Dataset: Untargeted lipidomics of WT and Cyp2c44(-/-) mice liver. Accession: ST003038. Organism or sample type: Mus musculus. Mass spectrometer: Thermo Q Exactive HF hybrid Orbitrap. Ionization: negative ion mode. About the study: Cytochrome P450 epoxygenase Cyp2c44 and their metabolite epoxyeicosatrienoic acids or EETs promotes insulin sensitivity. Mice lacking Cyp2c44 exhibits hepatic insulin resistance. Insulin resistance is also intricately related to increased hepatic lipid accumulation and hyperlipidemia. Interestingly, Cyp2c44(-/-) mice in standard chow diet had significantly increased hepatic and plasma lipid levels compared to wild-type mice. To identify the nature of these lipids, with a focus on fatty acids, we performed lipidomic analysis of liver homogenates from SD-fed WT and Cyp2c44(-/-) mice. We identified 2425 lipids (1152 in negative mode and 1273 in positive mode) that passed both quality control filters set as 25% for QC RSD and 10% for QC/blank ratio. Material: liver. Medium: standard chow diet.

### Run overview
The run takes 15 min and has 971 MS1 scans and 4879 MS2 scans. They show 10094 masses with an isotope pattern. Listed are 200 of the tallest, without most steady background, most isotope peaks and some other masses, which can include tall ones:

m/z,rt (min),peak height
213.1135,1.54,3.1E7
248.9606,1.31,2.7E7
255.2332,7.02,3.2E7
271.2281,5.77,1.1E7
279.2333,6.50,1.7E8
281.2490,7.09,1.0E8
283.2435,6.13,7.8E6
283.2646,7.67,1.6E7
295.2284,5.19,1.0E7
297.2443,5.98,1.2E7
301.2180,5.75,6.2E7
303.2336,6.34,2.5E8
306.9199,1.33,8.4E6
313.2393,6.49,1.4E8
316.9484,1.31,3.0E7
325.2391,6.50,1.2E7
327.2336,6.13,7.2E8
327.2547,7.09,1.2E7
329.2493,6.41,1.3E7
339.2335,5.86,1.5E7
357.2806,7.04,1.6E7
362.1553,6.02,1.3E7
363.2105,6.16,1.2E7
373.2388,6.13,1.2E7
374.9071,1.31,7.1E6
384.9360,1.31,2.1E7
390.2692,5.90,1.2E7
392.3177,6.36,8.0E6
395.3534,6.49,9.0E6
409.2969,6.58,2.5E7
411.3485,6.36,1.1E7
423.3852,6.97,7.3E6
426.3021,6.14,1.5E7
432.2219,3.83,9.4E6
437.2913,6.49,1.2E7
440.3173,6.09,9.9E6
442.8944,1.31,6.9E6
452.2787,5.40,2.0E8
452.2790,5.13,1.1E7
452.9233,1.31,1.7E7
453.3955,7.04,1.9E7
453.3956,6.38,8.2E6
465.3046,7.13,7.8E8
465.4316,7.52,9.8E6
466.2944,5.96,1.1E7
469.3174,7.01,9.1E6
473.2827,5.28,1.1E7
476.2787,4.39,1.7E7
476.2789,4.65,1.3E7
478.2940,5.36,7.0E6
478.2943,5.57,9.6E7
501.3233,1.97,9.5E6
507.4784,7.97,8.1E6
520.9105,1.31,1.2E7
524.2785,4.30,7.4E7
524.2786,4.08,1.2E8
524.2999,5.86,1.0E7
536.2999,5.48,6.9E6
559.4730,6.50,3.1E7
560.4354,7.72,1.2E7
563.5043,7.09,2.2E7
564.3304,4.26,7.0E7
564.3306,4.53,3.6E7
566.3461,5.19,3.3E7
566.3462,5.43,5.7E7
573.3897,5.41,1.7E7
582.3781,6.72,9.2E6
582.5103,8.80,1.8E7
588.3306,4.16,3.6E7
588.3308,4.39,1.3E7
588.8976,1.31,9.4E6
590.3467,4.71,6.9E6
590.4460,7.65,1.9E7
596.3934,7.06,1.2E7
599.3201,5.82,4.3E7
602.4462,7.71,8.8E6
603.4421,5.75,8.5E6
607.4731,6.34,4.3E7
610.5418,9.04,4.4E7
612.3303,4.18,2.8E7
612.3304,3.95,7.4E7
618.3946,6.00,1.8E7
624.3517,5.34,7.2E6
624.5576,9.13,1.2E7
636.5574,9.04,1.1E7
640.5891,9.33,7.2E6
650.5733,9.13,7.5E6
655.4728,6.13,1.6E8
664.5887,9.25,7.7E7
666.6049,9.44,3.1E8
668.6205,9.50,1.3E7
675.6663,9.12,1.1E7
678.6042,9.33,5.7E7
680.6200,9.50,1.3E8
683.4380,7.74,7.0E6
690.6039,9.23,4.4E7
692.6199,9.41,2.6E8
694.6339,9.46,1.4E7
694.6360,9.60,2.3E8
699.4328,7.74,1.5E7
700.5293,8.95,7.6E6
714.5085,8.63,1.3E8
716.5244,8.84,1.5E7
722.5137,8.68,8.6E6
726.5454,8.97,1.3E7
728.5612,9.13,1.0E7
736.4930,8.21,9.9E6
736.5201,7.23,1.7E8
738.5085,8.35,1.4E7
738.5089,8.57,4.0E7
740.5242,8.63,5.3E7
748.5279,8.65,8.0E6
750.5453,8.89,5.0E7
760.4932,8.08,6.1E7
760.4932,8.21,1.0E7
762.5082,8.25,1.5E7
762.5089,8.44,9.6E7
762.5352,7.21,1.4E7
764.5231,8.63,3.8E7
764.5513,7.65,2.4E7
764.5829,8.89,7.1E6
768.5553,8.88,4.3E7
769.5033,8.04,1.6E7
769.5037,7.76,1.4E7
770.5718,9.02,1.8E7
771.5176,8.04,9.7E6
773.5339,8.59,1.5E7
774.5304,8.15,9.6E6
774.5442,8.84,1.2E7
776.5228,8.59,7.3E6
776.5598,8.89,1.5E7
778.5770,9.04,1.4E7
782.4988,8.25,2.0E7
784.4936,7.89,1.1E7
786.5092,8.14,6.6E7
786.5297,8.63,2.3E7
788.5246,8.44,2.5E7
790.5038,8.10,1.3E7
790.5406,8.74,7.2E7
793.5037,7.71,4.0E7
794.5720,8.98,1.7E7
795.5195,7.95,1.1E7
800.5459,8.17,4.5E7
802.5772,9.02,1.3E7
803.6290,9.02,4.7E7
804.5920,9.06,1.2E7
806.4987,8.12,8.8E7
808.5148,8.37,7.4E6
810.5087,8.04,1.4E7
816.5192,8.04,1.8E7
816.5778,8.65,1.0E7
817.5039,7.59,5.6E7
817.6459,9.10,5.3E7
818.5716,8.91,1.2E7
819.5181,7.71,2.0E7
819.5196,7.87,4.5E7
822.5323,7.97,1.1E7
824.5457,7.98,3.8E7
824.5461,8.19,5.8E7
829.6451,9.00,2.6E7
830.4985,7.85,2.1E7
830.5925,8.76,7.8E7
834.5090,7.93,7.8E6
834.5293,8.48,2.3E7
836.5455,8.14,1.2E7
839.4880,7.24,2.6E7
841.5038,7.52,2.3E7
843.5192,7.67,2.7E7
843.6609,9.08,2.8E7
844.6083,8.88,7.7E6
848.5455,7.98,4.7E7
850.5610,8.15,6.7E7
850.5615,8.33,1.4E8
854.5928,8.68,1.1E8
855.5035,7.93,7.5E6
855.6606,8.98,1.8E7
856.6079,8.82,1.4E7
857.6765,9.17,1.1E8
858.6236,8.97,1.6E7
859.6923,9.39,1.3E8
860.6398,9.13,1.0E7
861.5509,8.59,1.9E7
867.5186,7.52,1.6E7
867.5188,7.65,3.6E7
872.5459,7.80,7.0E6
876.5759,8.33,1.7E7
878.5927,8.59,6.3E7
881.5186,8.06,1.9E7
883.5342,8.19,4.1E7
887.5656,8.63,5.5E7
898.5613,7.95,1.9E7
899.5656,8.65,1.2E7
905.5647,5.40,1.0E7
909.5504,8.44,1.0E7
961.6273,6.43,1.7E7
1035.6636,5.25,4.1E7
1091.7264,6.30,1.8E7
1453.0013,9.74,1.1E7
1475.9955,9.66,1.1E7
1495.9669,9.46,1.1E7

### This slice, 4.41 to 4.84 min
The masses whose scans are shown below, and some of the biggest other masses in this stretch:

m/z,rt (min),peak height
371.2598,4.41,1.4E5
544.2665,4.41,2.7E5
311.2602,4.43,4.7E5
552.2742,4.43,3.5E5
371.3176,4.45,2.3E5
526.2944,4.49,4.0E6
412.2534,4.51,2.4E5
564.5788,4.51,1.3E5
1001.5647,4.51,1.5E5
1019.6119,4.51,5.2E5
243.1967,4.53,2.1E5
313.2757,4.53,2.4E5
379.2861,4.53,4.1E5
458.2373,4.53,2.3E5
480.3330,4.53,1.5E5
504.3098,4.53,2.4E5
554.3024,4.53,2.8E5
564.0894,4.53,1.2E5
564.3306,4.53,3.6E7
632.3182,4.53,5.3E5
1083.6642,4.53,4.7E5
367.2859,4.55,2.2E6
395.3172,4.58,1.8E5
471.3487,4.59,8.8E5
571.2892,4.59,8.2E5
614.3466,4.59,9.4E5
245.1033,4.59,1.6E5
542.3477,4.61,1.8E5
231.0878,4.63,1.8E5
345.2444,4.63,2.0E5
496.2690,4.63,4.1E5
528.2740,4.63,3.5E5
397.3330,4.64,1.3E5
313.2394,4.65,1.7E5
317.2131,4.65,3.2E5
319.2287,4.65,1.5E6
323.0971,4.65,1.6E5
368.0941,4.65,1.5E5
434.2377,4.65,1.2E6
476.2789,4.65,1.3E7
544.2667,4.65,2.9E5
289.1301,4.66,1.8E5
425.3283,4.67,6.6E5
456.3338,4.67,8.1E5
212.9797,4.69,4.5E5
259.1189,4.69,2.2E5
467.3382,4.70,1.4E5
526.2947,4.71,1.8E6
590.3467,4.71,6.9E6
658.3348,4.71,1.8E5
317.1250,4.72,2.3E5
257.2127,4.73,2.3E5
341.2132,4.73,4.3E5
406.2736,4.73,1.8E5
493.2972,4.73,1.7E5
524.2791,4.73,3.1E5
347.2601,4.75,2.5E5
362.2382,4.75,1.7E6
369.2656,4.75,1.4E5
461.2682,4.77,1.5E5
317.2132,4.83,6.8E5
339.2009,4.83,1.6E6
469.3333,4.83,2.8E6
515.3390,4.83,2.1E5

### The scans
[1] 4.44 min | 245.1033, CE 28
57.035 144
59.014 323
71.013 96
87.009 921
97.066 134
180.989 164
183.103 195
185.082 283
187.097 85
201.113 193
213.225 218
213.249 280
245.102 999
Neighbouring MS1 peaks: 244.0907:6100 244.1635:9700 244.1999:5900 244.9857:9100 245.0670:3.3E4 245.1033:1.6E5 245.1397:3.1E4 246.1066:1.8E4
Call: Ion formula C11H17O6-; adduct and structure open. Estimated probability 1.00.
Assigned peaks: 245.102: C11H17O6- precursor; 187.097: C9H15O4- (loss of C2H2O2); 185.082: C9H13O4- (loss of C2H4O2); 183.103: C10H15O3- (loss of CH2O3); 97.066: C6H9O-; 87.009: C3H3O3-; 71.013: C3H3O2-; 59.014: C2H3O2-; 57.035: C3H5O-

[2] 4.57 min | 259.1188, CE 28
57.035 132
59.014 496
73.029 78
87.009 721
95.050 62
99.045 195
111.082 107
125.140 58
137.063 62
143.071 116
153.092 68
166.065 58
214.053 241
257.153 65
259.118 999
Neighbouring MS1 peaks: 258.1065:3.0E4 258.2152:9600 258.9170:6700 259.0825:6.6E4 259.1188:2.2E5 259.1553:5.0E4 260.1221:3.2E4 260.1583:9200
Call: Ion formula C12H19O6-; adduct and structure open. Estimated probability 1.00.
Assigned peaks: 259.118: C12H19O6- precursor; 153.092: C9H13O2-; 143.071: C7H11O3-; 111.082: C7H11O-; 99.045: C5H7O2-; 95.050: C6H7O-; 87.009: C3H3O3-; 73.029: C3H5O2-; 59.014: C2H3O2-; 57.035: C3H5O-

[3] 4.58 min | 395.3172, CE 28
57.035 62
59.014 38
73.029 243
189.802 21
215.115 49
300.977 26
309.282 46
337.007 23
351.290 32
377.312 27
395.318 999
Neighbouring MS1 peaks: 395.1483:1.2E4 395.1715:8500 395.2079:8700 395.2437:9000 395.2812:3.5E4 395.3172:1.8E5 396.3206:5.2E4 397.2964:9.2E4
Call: Ion formula C24H43O4-; adduct and structure open. Estimated probability 0.99.
Assigned peaks: 395.318: C24H43O4- precursor; 73.029: C3H5O2-; 59.014: C2H3O2-; 57.035: C3H5O-

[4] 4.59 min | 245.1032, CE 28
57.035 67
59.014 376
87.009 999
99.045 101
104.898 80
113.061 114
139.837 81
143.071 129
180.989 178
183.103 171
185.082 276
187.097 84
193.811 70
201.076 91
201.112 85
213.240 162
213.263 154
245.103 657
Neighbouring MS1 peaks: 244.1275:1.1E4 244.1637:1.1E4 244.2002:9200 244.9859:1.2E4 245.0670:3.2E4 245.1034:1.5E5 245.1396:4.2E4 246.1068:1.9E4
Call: Ion formula C11H17O6-; adduct and structure open. Estimated probability 1.00.
Assigned peaks: 245.103: C11H17O6- precursor; 201.076: C9H13O5- (loss of C2H4O); 187.097: C9H15O4- (loss of C2H2O2); 185.082: C9H13O4- (loss of C2H4O2); 183.103: C10H15O3- (loss of CH2O3); 143.071: C7H11O3-; 113.061: C6H9O2-; 99.045: C5H7O2-; 87.009: C3H3O3-; 59.014: C2H3O2-; 57.035: C3H5O-

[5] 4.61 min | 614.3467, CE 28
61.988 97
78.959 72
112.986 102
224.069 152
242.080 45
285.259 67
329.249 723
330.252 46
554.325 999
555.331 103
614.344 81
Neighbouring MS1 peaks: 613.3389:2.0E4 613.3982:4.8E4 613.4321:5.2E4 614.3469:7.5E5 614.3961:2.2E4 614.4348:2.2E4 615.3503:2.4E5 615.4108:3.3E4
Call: Fragments are those of a lysophosphatidylcholine. Mass fits LPC 22:5, C30H52NO7P, as [M+HCOO]-.
Assigned peaks: 614.344: C31H53NO9P- precursor; 554.325: C29H49NO7P- (loss of C2H4O2); 329.249: C22H33O2-; 285.259: C21H33-; 242.080: C7H17NO6P-; 224.069: C7H15NO5P-; 78.959: O3P-

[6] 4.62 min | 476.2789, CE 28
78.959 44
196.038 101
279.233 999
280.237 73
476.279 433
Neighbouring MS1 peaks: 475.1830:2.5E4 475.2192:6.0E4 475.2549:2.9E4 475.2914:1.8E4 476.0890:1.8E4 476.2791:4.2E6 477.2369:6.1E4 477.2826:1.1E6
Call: [M-H]- of LPE 18:2, C23H44NO7P (rule-based lipid annotation).
Assigned peaks: 476.279: C23H43NO7P- precursor; 279.233: C18H31O2-; 196.038: C5H11NO5P-; 78.959: O3P-

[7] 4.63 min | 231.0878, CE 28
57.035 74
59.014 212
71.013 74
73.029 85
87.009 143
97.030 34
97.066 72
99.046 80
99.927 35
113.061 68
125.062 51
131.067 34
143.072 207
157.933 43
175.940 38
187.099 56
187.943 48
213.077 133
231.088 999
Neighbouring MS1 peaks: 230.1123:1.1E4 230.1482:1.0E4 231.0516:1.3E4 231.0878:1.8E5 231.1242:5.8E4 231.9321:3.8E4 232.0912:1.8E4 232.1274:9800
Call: Ion formula C10H15O6-; adduct and structure open. Estimated probability 1.00.
Assigned peaks: 231.088: C10H15O6- precursor; 213.077: C10H13O5- (loss of H2O); 187.099: C9H15O4- (loss of CO2); 143.072: C7H11O3- (loss of C3H4O3); 125.062: C7H9O2-; 113.061: C6H9O2-; 99.046: C5H7O2-; 97.066: C6H9O-; 97.030: C5H5O2-; 87.009: C3H3O3-; 73.029: C3H5O2-; 71.013: C3H3O2-; 59.014: C2H3O2-; 57.035: C3H5O-

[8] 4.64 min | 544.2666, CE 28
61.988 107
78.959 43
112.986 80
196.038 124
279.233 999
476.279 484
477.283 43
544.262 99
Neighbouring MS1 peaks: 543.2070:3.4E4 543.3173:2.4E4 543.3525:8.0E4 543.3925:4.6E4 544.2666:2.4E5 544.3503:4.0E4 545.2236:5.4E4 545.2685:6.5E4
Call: Elutes with scan 6, and together they fit one molecule, C23H44NO7P, as [M-H]- there and [M-H+HCOONa]- here. That would make the ion C24H44NNaO9P-.
Assigned peaks: 544.262: C24H44NNaO9P- precursor; 279.233: C18H31O2-; 112.986: C2H2NaO4-; 78.959: O3P-

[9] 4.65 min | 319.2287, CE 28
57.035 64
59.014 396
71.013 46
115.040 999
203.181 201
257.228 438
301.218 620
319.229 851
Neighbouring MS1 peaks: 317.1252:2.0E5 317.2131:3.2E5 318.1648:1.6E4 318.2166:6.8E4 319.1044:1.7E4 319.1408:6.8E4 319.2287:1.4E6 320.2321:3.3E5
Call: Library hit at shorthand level: FA 20:4;O | C20H32O3 | [M-H]-. (fatty acid).
Assigned peaks: 319.229: C20H31O3- precursor; 301.218: C20H29O2- (loss of H2O); 257.228: C19H29- (loss of CH2O3); 203.181: C15H23-; 115.040: C5H7O3-; 71.013: C3H3O2-; 59.014: C2H3O2-; 57.035: C3H5O-

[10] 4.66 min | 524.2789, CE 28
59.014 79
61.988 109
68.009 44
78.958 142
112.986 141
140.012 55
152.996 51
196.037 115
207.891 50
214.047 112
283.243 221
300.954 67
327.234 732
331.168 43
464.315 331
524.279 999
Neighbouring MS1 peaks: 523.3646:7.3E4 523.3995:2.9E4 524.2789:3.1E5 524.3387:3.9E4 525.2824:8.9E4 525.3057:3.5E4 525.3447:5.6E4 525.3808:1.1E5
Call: Level 3: LPE 22:6 | C27H44NO7P | [M-H]-.
Assigned peaks: 524.279: C27H43NO7P- precursor; 331.168: C16H28O5P-; 327.234: C22H31O2-; 283.243: C21H31-; 152.996: C3H6O5P-; 140.012: C2H7NO4P-; 78.958: O3P-; 59.014: C2H3O2-

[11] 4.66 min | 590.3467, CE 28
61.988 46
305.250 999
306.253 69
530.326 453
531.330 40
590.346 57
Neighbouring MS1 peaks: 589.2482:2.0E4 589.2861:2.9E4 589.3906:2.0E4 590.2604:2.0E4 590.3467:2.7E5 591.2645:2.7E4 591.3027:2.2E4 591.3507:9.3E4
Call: Fragments are those of a lysophosphatidylcholine. Mass fits LPC 20:3, C28H52NO7P, as [M+HCOO]-.
Assigned peaks: 590.346: C29H53NO9P- precursor; 530.326: C27H49NO7P- (loss of C2H4O2); 305.250: C20H33O2-

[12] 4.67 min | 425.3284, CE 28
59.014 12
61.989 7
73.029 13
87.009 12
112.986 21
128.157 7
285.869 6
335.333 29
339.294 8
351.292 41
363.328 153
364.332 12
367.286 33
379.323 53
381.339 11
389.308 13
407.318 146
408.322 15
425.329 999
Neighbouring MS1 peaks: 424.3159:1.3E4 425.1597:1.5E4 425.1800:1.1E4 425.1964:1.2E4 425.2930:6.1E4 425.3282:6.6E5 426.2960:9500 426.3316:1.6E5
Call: Ion formula C25H45O5-; adduct and structure open. Estimated probability 1.00.
Assigned peaks: 425.329: C25H45O5- precursor; 407.318: C25H43O4- (loss of H2O); 389.308: C25H41O3- (loss of 2 H2O); 381.339: C24H45O3- (loss of CO2); 379.323: C24H43O3- (loss of CH2O2); 367.286: C22H39O4- (loss of C3H6O); 363.328: C24H43O2- (loss of CH2O3); 351.292: C22H39O3- (loss of C3H6O2); 335.333: C23H43O- (loss of C2H2O4); 87.009: C3H3O3-; 73.029: C3H5O2-; 59.014: C2H3O2-

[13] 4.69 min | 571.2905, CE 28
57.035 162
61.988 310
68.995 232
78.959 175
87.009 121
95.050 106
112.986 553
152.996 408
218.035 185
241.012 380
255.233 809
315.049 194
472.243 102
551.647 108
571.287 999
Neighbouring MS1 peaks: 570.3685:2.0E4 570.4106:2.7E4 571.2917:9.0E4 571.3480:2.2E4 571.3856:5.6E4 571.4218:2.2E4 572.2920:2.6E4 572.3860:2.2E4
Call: Ion formula C25H48O12P-; adduct and structure open. Estimated probability 1.00. Class: Glycerophospholipids.
Assigned peaks: 571.287: C25H48O12P- precursor; 315.049: C9H16O10P-; 255.233: C16H31O2-; 241.012: C6H10O8P-; 218.035: C8H11O5P-•; 152.996: C3H6O5P-; 95.050: C6H7O-; 87.009: C3H3O3-; 78.959: O3P-; 57.035: C3H5O-

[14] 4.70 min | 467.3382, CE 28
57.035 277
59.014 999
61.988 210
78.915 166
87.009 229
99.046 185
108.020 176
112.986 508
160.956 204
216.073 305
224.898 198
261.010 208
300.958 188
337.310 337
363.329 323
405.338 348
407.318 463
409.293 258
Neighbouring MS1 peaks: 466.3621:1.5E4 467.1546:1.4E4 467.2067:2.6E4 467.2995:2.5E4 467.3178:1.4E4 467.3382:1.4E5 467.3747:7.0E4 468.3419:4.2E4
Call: Ion formula C27H47O6-; adduct and structure open. The spectrum may be mixed.

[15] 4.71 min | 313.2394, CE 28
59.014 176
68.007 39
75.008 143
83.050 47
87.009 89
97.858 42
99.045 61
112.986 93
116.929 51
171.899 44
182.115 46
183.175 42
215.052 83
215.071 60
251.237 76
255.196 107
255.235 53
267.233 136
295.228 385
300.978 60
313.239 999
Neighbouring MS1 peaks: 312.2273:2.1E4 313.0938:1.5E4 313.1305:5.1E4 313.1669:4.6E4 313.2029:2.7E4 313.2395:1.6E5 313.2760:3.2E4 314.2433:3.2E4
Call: Ion formula probably C18H33O4-. Estimated probability 0.83. The spectrum may be mixed.
Assigned peaks: 313.239: C18H33O4- precursor; 295.228: C18H31O3- (loss of H2O); 267.233: C17H31O2- (loss of CH2O2); 183.175: C12H23O-; 99.045: C5H7O2-; 87.009: C3H3O3-; 83.050: C5H7O-; 75.008: C2H3O3-; 59.014: C2H3O2-

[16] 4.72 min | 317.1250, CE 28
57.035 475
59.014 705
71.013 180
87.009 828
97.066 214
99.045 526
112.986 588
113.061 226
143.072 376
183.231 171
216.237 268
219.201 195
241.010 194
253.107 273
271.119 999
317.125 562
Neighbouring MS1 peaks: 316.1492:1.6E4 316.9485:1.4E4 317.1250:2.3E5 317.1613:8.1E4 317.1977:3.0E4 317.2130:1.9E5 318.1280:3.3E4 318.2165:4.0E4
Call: Ion formula C14H21O8-; adduct and structure open. Estimated probability 0.94.
Assigned peaks: 317.125: C14H21O8- precursor; 271.119: C13H19O6- (loss of CH2O2); 143.072: C7H11O3-; 113.061: C6H9O2-; 99.045: C5H7O2-; 97.066: C6H9O-; 87.009: C3H3O3-; 59.014: C2H3O2-; 57.035: C3H5O-

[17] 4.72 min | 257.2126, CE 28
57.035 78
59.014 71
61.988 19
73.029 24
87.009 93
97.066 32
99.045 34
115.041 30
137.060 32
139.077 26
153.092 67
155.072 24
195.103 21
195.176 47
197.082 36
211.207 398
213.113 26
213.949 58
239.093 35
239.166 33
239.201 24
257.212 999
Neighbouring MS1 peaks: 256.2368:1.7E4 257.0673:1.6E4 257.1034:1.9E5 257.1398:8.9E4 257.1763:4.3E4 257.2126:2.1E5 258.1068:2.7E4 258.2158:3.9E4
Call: Ion formula C15H29O3-; adduct and structure open. Estimated probability 0.97. Class: Fatty Acyls.
Assigned peaks: 257.212: C15H29O3- precursor; 239.201: C15H27O2- (loss of H2O); 211.207: C14H27O- (loss of CH2O2); 195.176: C13H23O- (loss of C2H6O2); 139.077: C8H11O2-; 115.041: C5H7O3-; 99.045: C5H7O2-; 97.066: C6H9O-; 87.009: C3H3O3-; 73.029: C3H5O2-; 59.014: C2H3O2-; 57.035: C3H5O-

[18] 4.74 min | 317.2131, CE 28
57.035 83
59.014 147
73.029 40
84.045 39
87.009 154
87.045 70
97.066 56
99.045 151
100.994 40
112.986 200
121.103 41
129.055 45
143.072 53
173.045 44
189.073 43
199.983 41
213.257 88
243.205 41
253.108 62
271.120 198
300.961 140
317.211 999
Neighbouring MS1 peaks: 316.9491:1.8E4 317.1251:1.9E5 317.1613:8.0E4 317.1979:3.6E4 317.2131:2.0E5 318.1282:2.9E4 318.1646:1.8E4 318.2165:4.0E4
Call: Ion formula probably C20H29O3-. The spectrum may be mixed.

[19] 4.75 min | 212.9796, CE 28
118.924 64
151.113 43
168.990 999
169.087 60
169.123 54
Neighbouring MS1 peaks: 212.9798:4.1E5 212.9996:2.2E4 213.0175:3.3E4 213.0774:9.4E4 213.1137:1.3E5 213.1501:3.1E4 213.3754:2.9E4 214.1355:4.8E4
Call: Likely PFBA, O=C(O)C(F)(F)C(F)(F)C(F)(F)F or a close isomer (C4HF7O2, [M-H]-). Estimated probability 0.85. Class: Alkyl halides.
Assigned peaks: 168.990: C3F7- (loss of CO2)
Structure candidates for C4HF7O2 [M-H]-, most likely first: PFBA, O=C(O)C(F)(F)C(F)(F)C(F)(F)F: 0.49; other: 0.51

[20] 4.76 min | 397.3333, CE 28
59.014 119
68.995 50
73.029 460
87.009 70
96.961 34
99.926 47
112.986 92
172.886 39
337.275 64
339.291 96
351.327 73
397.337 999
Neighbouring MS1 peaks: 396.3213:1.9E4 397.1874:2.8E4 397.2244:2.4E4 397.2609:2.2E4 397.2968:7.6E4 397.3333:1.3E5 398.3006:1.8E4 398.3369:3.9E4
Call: Small ions: 87.009 C3H3O3-, 59.014 C2H3O2-. The spectrum may be mixed.

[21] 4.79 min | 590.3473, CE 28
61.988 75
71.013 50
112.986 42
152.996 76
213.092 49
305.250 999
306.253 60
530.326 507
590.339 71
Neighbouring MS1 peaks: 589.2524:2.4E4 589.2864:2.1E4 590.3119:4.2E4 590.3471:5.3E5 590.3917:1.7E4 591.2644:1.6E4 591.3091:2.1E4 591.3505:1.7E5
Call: lysophosphatidylcholine; LPC 20:3; C28H52NO7P; [M+HCOO]-. Double-bond position and branching are not determined.
Assigned peaks: 530.326: C27H49NO7P- (loss of C2H4O2); 305.250: C20H33O2-; 213.092: C14H13O2-; 152.996: C3H6O5P-; 71.013: C3H3O2-

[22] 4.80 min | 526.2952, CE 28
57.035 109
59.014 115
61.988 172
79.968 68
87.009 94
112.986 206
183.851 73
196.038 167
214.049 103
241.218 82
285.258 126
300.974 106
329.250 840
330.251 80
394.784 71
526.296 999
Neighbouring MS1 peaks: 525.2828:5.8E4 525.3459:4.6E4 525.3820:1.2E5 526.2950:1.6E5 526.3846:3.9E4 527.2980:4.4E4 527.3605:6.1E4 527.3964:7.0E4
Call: Level 3: LPE 22:5 | C27H46NO7P | [M-H]-.
Assigned peaks: 526.296: C27H45NO7P- precursor; 329.250: C22H33O2-; 285.258: C21H33-; 241.218: C15H29O2-; 214.049: C5H13NO6P-; 196.038: C5H11NO5P-; 87.009: C3H3O3-; 59.014: C2H3O2-; 57.035: C3H5O-

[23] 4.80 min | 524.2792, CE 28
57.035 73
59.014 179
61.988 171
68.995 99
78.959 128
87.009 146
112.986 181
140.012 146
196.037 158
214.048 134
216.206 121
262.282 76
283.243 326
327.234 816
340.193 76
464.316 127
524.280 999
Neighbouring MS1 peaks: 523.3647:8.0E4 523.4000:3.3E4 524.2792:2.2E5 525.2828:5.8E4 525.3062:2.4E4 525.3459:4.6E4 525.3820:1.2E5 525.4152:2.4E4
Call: Lipid: LPE 22:6 (C27H44NO7P, [M-H]-).
Assigned peaks: 524.280: C27H43NO7P- precursor; 340.193: C21H26NO3-; 327.234: C22H31O2-; 283.243: C21H31-; 140.012: C2H7NO4P-; 87.009: C3H3O3-; 78.959: O3P-; 59.014: C2H3O2-; 57.035: C3H5O-

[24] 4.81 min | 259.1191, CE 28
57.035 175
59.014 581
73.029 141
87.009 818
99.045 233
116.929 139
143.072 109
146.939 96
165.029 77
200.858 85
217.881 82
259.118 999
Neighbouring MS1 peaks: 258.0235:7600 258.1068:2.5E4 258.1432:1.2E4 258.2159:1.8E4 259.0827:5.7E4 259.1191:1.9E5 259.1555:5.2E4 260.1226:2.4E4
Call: Ion formula C12H19O6-; adduct and structure open. Estimated probability 0.96.
Assigned peaks: 259.118: C12H19O6- precursor; 143.072: C7H11O3-; 99.045: C5H7O2-; 87.009: C3H3O3-; 73.029: C3H5O2-; 59.014: C2H3O2-; 57.035: C3H5O-

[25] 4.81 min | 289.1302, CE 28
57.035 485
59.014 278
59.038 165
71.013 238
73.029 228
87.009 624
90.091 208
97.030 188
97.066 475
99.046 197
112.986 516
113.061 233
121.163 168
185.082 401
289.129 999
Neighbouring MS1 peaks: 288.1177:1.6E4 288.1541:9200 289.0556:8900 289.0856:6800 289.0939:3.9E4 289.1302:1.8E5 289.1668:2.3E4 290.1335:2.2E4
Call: Ion formula probably C13H21O7-. Estimated probability 0.73.
Assigned peaks: 289.129: C13H21O7- precursor; 185.082: C9H13O4-; 113.061: C6H9O2-; 99.046: C5H7O2-; 97.066: C6H9O-; 97.030: C5H5O2-; 87.009: C3H3O3-; 73.029: C3H5O2-; 71.013: C3H3O2-; 59.014: C2H3O2-; 57.035: C3H5O-

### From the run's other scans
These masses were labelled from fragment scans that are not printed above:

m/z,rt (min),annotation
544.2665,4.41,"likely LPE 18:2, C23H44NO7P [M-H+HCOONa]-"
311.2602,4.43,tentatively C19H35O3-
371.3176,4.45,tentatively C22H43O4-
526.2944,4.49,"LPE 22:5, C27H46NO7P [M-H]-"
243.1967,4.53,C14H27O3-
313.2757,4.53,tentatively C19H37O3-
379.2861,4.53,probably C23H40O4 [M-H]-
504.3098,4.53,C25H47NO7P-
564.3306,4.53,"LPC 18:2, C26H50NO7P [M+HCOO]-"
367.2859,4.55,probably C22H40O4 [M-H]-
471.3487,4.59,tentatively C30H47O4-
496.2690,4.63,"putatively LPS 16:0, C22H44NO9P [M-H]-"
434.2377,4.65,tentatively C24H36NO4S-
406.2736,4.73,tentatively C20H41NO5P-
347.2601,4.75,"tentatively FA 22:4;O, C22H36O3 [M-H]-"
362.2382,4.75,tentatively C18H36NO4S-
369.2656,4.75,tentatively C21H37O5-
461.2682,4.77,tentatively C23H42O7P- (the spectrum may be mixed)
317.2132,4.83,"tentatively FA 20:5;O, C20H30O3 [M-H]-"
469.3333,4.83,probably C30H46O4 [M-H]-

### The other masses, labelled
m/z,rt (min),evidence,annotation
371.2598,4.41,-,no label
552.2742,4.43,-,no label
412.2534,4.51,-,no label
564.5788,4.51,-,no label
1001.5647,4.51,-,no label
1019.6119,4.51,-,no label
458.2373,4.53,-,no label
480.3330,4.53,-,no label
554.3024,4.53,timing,probably [M+Cl]- of the molecule that gives 564.3306 (LPC 18:2)
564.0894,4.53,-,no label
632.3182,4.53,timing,probably [M+HCOO+HCOONa]- of the molecule that gives 564.3306 (LPC 18:2)
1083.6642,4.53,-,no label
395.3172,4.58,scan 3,C24H43O4-
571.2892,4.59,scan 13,C25H48O12P-
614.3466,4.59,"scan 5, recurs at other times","LPC 22:5, C30H52NO7P [M+HCOO]- (perhaps background, or a peak's tail)"
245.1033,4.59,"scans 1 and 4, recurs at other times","C11H17O6- (perhaps background, or a peak's tail)"
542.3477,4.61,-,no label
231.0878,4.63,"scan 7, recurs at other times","C10H15O6- (perhaps background, or a peak's tail)"
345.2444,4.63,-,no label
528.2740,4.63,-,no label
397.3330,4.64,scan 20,no label
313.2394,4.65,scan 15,tentatively C18H33O4- (the spectrum may be mixed)
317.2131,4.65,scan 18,tentatively C20H29O3- (the spectrum may be mixed)
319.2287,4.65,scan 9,"putatively FA 20:4;O, C20H32O3 [M-H]-"
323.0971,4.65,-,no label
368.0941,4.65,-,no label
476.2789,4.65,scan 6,"LPE 18:2, C23H44NO7P [M-H]-"
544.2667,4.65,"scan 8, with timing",probably [M-H+HCOONa]- of the molecule that gives 476.2789 (LPE 18:2)
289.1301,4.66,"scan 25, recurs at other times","tentatively C13H21O7- (perhaps background, or a peak's tail)"
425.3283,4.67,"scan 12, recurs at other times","C25H45O5- (perhaps background, or a peak's tail)"
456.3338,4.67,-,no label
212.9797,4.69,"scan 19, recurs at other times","likely PFBA or an isomer, C4HF7O2 [M-H]-, usually a lab contaminant (perhaps background, or a peak's tail)"
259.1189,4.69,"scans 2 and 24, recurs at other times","C12H19O6- (perhaps background, or a peak's tail)"
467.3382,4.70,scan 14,probably C27H47O6- (the spectrum may be mixed)
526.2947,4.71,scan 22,"LPE 22:5, C27H46NO7P [M-H]-"
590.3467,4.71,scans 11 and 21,"LPC 20:3, C28H52NO7P [M+HCOO]-"
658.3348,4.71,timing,probably [M+HCOO+HCOONa]- of the molecule that gives 590.3467 (LPC 20:3)
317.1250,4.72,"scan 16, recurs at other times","C14H21O8- (perhaps background, or a peak's tail)"
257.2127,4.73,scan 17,C15H29O3-
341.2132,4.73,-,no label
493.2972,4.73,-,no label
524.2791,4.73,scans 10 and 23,"LPE 22:6, C27H44NO7P [M-H]-"
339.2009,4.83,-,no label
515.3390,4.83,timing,probably [M+HCOO]- of the molecule that gives 469.3333 (C30H46O4)

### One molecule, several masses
- At 4.53 min, 3 masses probably come from one molecule, LPC 18:2 (C26H50NO7P): 564.3306 [M+HCOO]-, 554.3024 [M+Cl]- and 632.3182 [M+HCOO+HCOONa]-.
- At 4.65 min, 2 masses probably come from one molecule, LPE 18:2 (C23H44NO7P): 476.2789 [M-H]- and 544.2667 [M-H+HCOONa]-.
- At 4.71 min, 2 masses probably come from one molecule, LPC 20:3 (C28H52NO7P): 590.3467 [M+HCOO]- and 658.3348 [M+HCOO+HCOONa]-.
- At 4.83 min, 2 masses probably come from one molecule, C30H46O4: 469.3333 [M-H]- and 515.3390 [M+HCOO]-.